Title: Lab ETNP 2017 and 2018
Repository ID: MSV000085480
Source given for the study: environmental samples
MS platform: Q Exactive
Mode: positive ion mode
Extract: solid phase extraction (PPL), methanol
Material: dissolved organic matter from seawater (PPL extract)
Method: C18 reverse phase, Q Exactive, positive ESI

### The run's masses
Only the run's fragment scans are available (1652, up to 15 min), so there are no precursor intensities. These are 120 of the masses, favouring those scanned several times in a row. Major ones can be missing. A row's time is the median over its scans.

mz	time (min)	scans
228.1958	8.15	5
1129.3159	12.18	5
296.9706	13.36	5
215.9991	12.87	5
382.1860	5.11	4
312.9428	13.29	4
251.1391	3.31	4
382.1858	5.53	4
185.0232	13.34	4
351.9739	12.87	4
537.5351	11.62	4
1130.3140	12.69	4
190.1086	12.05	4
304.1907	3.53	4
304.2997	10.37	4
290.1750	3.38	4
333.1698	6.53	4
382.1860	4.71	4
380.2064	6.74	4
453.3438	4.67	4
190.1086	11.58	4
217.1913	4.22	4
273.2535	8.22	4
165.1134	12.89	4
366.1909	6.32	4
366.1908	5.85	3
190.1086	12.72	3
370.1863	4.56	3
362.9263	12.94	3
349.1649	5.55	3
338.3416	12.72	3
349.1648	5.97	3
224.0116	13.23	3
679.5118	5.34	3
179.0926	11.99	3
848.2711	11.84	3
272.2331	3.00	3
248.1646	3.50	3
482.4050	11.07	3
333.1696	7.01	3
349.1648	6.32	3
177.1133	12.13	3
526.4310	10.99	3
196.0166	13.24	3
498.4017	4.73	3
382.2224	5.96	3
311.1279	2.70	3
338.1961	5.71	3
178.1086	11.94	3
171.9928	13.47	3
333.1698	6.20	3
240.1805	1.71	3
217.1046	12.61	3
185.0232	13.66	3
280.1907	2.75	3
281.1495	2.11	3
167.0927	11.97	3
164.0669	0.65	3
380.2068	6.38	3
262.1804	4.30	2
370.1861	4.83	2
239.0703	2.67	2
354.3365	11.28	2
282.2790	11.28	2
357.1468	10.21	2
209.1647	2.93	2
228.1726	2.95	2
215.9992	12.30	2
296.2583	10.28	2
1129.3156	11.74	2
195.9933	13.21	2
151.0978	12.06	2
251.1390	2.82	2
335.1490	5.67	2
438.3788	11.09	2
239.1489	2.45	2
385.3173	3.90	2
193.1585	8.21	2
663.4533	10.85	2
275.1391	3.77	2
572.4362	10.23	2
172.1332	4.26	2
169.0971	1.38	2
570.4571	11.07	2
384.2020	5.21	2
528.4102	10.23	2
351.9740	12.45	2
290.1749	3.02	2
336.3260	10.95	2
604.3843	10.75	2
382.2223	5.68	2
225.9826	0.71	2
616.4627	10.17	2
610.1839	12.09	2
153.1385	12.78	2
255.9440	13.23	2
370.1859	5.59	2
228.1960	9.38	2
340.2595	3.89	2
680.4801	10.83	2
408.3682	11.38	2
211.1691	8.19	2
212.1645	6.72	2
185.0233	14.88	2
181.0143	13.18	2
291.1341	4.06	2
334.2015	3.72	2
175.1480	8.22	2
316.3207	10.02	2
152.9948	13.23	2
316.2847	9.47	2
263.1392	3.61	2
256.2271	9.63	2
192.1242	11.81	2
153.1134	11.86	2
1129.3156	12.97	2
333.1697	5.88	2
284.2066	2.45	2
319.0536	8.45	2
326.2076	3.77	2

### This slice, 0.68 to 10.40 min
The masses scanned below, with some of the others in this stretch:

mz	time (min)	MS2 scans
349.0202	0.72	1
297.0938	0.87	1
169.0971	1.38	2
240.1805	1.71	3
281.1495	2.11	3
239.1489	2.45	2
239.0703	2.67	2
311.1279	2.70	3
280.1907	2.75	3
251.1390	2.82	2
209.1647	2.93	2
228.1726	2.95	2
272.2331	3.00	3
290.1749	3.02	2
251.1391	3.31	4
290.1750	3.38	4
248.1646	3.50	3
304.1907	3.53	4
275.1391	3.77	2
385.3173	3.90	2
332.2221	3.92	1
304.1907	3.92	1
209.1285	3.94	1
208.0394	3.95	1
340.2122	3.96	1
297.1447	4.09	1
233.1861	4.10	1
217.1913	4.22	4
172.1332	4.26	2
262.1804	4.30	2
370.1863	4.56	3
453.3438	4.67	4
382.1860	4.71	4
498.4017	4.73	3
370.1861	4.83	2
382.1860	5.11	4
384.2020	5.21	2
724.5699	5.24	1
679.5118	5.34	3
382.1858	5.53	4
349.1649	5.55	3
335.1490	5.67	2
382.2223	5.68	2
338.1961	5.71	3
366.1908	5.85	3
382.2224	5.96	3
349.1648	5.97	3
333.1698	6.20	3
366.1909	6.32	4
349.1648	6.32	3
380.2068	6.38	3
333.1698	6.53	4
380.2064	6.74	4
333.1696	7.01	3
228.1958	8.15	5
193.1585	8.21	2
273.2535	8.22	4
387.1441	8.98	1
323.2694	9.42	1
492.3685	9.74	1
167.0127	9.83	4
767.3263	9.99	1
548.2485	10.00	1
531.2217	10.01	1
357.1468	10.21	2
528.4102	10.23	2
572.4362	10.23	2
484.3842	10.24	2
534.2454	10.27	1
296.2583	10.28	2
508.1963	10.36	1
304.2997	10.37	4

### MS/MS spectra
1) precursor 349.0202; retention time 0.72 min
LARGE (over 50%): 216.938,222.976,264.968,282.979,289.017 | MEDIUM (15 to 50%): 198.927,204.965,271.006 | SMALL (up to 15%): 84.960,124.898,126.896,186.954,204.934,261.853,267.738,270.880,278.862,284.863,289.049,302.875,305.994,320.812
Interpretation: Reads as inorganic or metal-containing ion.

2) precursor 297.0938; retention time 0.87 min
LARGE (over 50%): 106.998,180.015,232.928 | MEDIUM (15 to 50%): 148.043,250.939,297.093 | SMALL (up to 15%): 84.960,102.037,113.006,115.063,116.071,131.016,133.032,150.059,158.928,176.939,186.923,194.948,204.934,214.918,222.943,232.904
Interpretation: Likely Penicillamine disulfide, CC(C)(SSC(C)(C)C(N)C(=O)O)C(N)C(=O)O (C10H20N2O4S2, [M+H]+). Likely class: Carboxylic acids and derivatives.
Fragment ions:
102.037 C4H8NS+
106.998 C3H7S2+
131.016 C5H7O2S+
148.043 C5H10NO2S+
150.059 C5H12NO2S+
180.015 C5H10NO2S2+
297.093 C10H21N2O4S2+ (precursor)
Structure candidates for C10H20N2O4S2 [M+H]+, most likely first:
Penicillamine disulfide, CC(C)(SSC(C)(C)C(N)C(=O)O)C(N)C(=O)O: 0.89
other: 0.11

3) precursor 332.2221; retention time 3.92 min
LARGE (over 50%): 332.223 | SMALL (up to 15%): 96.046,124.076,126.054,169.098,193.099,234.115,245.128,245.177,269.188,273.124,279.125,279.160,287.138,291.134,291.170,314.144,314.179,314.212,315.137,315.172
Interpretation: Best ion formula, uncertain: C20H30NO3+.

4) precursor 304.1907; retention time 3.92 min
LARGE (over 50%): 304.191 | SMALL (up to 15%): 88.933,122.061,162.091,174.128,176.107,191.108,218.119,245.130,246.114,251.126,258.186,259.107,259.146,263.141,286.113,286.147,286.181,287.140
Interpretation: The ion is C18H26NO3+. This scan alone may not settle the call.

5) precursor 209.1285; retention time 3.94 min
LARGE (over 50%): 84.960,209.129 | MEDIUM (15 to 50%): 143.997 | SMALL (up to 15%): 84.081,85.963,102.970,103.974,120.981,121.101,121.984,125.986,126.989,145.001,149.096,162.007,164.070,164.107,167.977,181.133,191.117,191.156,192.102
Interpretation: Best ion formula, uncertain: C11H17N2O2+. This scan alone may not settle the call.

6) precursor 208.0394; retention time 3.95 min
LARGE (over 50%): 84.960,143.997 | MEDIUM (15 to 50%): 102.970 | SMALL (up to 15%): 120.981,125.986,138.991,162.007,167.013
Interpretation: Probably not a sample metabolite as such: calcium adduct ion, CaC7H10N3O2+.

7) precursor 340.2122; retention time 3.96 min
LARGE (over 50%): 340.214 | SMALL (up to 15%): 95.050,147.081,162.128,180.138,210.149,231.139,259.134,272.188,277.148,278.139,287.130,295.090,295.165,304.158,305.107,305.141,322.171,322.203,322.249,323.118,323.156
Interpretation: Low-mass fragments fit 162.128 C11H16N+, 95.050 C6H7O+.

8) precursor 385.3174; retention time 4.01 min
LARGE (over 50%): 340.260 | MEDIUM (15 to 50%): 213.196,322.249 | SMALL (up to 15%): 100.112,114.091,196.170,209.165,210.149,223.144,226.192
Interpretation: Formula candidates: C20H41N4O3+ 0.78. If right, neutral C20H40N4O3, [M+H]+. Assuming C20H41N4O3+: assigned product ions: 340.260 C18H34N3O3+, 322.249 C18H32N3O2+, 213.196 C12H25N2O+, 209.165 C12H21N2O+, 196.170 C12H22NO+, 100.112 C6H14N+. Neutral losses: C2H7N to 340.260.

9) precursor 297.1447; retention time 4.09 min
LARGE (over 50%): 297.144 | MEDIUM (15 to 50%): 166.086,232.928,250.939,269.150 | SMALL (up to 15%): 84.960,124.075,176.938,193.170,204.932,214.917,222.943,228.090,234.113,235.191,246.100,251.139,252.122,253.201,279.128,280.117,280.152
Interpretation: Best ion formula, uncertain: C14H21N2O5+. This ion alone may not settle the call.

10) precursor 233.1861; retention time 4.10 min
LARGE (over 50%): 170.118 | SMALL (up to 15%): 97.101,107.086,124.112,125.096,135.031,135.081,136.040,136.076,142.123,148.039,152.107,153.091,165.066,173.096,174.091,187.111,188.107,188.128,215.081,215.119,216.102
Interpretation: Likely formula C11H21NO3 ([M+NH4]+, ion C11H25N2O3+).
Fragment ions:
107.086 C8H11+
125.096 C8H13O+
170.118 C9H16NO2+
188.128 C9H18NO3+
Structure candidates for C11H21NO3 [M+NH4]+, most likely first:
ethyl 9-amino-9-oxononanoate, CCOC(=O)CCCCCCCC(N)=O: 0.11
other: 0.89

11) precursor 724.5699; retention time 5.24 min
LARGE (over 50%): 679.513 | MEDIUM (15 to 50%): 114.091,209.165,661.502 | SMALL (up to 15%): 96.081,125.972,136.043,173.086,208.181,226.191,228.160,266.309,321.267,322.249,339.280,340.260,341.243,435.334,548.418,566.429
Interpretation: Neutral losses: C2H7N to 679.513. Low-mass fragments fit 114.091 C6H12NO+, 96.081 C6H10N+.

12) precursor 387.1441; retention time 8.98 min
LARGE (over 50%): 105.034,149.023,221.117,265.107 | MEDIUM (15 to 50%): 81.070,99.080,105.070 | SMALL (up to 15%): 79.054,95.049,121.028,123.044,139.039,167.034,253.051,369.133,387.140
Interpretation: Likely formula C21H22O7 ([M+H]+, ion C21H23O7+). Likely class: Benzene and substituted derivatives.
Fragment ions:
79.054 C6H7+
81.070 C6H9+
95.049 C6H7O+
99.080 C6H11O+
105.034 C7H5O+
105.070 C8H9+
123.044 C7H7O2+
149.023 C8H5O3+
167.034 C8H7O4+
221.117 C13H17O3+
265.107 C14H17O5+
369.133 C21H21O6+
387.140 C21H23O7+ (precursor)

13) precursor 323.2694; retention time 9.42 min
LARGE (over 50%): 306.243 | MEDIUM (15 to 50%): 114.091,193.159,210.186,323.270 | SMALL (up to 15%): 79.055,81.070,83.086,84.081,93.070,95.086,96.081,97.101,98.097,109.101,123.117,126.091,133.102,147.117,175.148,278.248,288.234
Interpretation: The ion is C19H35N2O2+.
Fragment ions:
83.086 C6H11+
95.086 C7H11+
96.081 C6H10N+
98.097 C6H12N+
109.101 C8H13+
114.091 C6H12NO+
126.091 C7H12NO+
193.159 C13H21O+
210.186 C13H24NO+
278.248 C18H32NO+
306.243 C19H32NO2+
323.270 C19H35N2O2+ (precursor)

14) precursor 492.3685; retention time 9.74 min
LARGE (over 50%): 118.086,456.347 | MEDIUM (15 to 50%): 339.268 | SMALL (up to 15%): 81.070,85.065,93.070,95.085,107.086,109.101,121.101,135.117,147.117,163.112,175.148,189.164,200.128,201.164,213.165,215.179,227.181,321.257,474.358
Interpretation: C29H49NO5, seen as [M+H]+. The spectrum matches Val-UDCA, CC(C)C(NC(=O)CCC(C)C1CCC2C3C(O)CC4CC(O)CCC4(C)C3CCC12C)C(=O)O (MSI level 2). The spectrum does not separate it from Val-DCA (CC(C)C(NC(=O)CCC(C)C1CCC2C3CCC4CC(O)CCC4(C)C3CC(O)C12C)C(=O)O).
Fragment ions:
81.070 C6H9+
85.065 C5H9O+
93.070 C7H9+
95.085 C7H11+
107.086 C8H11+
109.101 C8H13+
118.086 C5H12NO2+
121.101 C9H13+
135.117 C10H15+
147.117 C11H15+
163.112 C11H15O+
175.148 C13H19+
189.164 C14H21+
200.128 C10H18NO3+
201.164 C15H21+
213.165 C16H21+
215.179 C16H23+
456.347 C29H46NO3+
474.358 C29H48NO4+

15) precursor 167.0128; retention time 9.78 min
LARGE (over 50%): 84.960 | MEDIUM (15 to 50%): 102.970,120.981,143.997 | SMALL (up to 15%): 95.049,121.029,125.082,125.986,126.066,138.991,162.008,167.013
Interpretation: Reads as inorganic or metal-containing ion.

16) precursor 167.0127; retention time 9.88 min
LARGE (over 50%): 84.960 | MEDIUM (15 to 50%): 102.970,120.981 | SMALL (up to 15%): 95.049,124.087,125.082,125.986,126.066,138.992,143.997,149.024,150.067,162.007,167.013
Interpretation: Reads as inorganic or metal-containing ion.

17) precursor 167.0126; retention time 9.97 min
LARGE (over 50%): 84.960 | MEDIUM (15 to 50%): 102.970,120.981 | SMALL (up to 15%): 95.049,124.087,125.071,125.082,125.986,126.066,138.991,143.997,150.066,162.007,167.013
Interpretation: Reads as inorganic or metal-containing ion.

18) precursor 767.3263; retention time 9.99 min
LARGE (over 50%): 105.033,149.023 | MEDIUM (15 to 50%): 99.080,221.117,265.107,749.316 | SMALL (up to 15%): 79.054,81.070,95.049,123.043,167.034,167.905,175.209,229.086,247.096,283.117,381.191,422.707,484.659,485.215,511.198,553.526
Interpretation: Neutral losses: H2O to 749.316. Low-mass fragments fit 99.080 C6H11O+, 95.049 C6H7O+, 81.070 C6H9+, 79.054 C6H7+.

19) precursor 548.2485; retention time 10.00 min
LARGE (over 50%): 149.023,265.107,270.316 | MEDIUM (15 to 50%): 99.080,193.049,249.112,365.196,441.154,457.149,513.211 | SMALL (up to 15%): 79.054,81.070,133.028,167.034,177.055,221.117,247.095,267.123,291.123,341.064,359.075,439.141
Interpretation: Best ion formula, uncertain: C28H38NO10+. This ion alone may not settle the call.
Fragment ions:
81.070 C6H9+
99.080 C6H11O+
133.028 C8H5O2+
149.023 C8H5O3+
177.055 C10H9O3+
193.049 C10H9O4+
249.112 C14H17O4+
265.107 C14H17O5+
267.123 C14H19O5+
291.123 C16H19O5+
365.196 C20H29O6+
513.211 C28H33O9+

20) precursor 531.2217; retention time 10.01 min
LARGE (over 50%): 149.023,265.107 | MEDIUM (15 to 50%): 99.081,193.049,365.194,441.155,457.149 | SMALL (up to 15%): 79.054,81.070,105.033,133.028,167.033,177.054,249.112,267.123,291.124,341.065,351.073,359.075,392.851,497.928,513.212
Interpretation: Best ion formula, uncertain: C28H35O10+.
Fragment ions:
81.070 C6H9+
99.081 C6H11O+
133.028 C8H5O2+
149.023 C8H5O3+
177.054 C10H9O3+
193.049 C10H9O4+
249.112 C14H17O4+
265.107 C14H17O5+
267.123 C14H19O5+
291.124 C16H19O5+
359.075 C18H15O8+
441.155 C24H25O8+
457.149 C24H25O9+
513.212 C28H33O9+

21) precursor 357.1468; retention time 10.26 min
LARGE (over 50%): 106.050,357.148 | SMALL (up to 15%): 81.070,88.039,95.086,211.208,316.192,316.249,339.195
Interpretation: Formula candidates: C16H25N2O5S+ 0.12. Low-mass fragments fit 106.050 C3H8NO3+, 95.086 C7H11+, 88.039 C3H6NO2+, 81.070 C6H9+.

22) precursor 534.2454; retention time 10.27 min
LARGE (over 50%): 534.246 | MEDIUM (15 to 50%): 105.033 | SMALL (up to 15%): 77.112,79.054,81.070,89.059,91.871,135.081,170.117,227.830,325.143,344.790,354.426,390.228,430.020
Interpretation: Formula candidates: C24H41NO10P+ 0.21; C29H37NNaO7+ 0.09. Low-mass fragments fit 170.117 C9H16NO2+, 135.081 C9H11O+, 89.059 C4H9O2+, 81.070 C6H9+, 79.054 C6H7+.

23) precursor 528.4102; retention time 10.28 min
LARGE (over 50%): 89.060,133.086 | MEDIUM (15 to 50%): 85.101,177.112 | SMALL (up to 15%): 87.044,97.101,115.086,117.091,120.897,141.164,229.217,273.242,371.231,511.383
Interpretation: Tentatively CCCCCCCCCCOCCOCCOCCOCCOCCOCCOCCOCCO or a related isomer (C26H54O9, [M+NH4]+). Likely class: Organooxygen compounds.
Fragment ions:
85.101 C6H13+
87.044 C4H7O2+
89.060 C4H9O2+
97.101 C7H13+
117.091 C6H13O2+
133.086 C6H13O3+
141.164 C10H21+
177.112 C8H17O4+
229.217 C14H29O2+
273.242 C16H33O3+

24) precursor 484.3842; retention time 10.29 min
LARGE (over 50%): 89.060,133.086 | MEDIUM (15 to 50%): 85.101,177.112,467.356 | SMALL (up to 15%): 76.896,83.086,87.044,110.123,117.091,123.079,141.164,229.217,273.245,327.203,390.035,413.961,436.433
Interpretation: Tentatively CCCCCCCCCCOCCOCCOCCOCCOCCOCCOCCO or a related isomer (C24H50O8, [M+NH4]+). Likely class: Organooxygen compounds.
Fragment ions:
83.086 C6H11+
85.101 C6H13+
87.044 C4H7O2+
89.060 C4H9O2+
117.091 C6H13O2+
133.086 C6H13O3+
141.164 C10H21+
177.112 C8H17O4+
229.217 C14H29O2+

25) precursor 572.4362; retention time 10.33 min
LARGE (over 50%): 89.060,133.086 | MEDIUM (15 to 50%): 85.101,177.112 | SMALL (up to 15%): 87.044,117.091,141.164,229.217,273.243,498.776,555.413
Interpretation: Tentatively CCCCCCCCCCOCCOCCOCCOCCOCCOCCOCCOCCOCCO or a related isomer (C28H58O10, [M+NH4]+). Likely class: Organooxygen compounds.
Fragment ions:
85.101 C6H13+
87.044 C4H7O2+
89.060 C4H9O2+
133.086 C6H13O3+
177.112 C8H17O4+
229.217 C14H29O2+
273.243 C16H33O3+

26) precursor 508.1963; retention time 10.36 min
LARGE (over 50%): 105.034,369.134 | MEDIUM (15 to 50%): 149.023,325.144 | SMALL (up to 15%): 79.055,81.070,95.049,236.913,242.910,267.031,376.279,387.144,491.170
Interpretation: The ion is C28H30NO8+.
Fragment ions:
81.070 C6H9+
95.049 C6H7O+
105.034 C7H5O+
149.023 C8H5O3+
325.144 C20H21O4+
369.134 C21H21O6+

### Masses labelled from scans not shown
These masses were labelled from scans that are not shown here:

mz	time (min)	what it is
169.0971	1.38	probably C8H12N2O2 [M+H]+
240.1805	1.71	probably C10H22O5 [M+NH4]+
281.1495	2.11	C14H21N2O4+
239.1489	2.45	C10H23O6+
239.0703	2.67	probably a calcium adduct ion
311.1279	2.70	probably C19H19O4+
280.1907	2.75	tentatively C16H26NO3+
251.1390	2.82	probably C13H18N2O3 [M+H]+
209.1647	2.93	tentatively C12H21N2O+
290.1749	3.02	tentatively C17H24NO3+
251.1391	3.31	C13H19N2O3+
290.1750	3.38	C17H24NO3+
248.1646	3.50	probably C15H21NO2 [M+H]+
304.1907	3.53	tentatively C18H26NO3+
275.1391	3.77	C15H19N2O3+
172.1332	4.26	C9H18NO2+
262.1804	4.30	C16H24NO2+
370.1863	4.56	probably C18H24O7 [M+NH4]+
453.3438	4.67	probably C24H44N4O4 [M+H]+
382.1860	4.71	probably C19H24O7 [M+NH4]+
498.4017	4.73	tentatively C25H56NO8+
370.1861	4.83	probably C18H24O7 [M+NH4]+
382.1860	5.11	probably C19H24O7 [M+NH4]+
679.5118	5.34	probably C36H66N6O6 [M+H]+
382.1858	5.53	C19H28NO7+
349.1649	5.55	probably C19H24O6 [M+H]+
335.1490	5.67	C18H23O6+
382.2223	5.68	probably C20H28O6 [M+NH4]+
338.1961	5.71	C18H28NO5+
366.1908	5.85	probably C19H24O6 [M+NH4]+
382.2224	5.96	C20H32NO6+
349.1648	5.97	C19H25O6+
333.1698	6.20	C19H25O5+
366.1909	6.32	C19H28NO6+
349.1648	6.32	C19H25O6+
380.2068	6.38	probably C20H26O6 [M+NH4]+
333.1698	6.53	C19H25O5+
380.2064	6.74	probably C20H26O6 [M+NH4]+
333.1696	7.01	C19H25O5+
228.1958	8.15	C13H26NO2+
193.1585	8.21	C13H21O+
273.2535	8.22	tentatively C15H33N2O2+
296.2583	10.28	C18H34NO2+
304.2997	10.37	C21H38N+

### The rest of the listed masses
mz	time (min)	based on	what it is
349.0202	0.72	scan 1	probably an inorganic or metal-containing ion
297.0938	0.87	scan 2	likely Penicillamine disulfide, C10H20N2O4S2 [M+H]+
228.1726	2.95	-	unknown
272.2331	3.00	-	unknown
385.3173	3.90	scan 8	unknown
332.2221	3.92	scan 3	tentatively C20H30NO3+
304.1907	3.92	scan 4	probably C18H26NO3+
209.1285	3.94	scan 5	tentatively C11H17N2O2+
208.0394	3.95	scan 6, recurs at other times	probably a calcium adduct ion (perhaps background, or a peak's tail)
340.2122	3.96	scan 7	unknown
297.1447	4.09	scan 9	tentatively C14H21N2O5+
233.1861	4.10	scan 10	probably C11H21NO3 [M+NH4]+
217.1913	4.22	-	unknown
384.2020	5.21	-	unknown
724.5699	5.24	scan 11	unknown
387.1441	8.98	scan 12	probably C21H22O7 [M+H]+
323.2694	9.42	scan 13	C19H35N2O2+
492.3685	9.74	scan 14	putatively Val-UDCA or an isomer, C29H49NO5 [M+H]+
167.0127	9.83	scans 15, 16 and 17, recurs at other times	probably an inorganic or metal-containing ion (perhaps background, or a peak's tail)
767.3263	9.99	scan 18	unknown
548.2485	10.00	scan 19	tentatively C28H38NO10+
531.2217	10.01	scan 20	tentatively C28H35O10+
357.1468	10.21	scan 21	unknown
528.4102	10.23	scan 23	tentatively CCCCCCCCCCOCCOCCOCCOCCOCCOCCOCCOCCO or an isomer, C26H54O9 [M+NH4]+, usually a lab contaminant
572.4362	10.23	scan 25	tentatively CCCCCCCCCCOCCOCCOCCOCCOCCOCCOCCOCCOCCO or an isomer, C28H58O10 [M+NH4]+, usually a lab contaminant
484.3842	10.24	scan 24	tentatively CCCCCCCCCCOCCOCCOCCOCCOCCOCCOCCO or an isomer, C24H50O8 [M+NH4]+, usually a lab contaminant
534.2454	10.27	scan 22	unknown
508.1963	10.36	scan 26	C28H30NO8+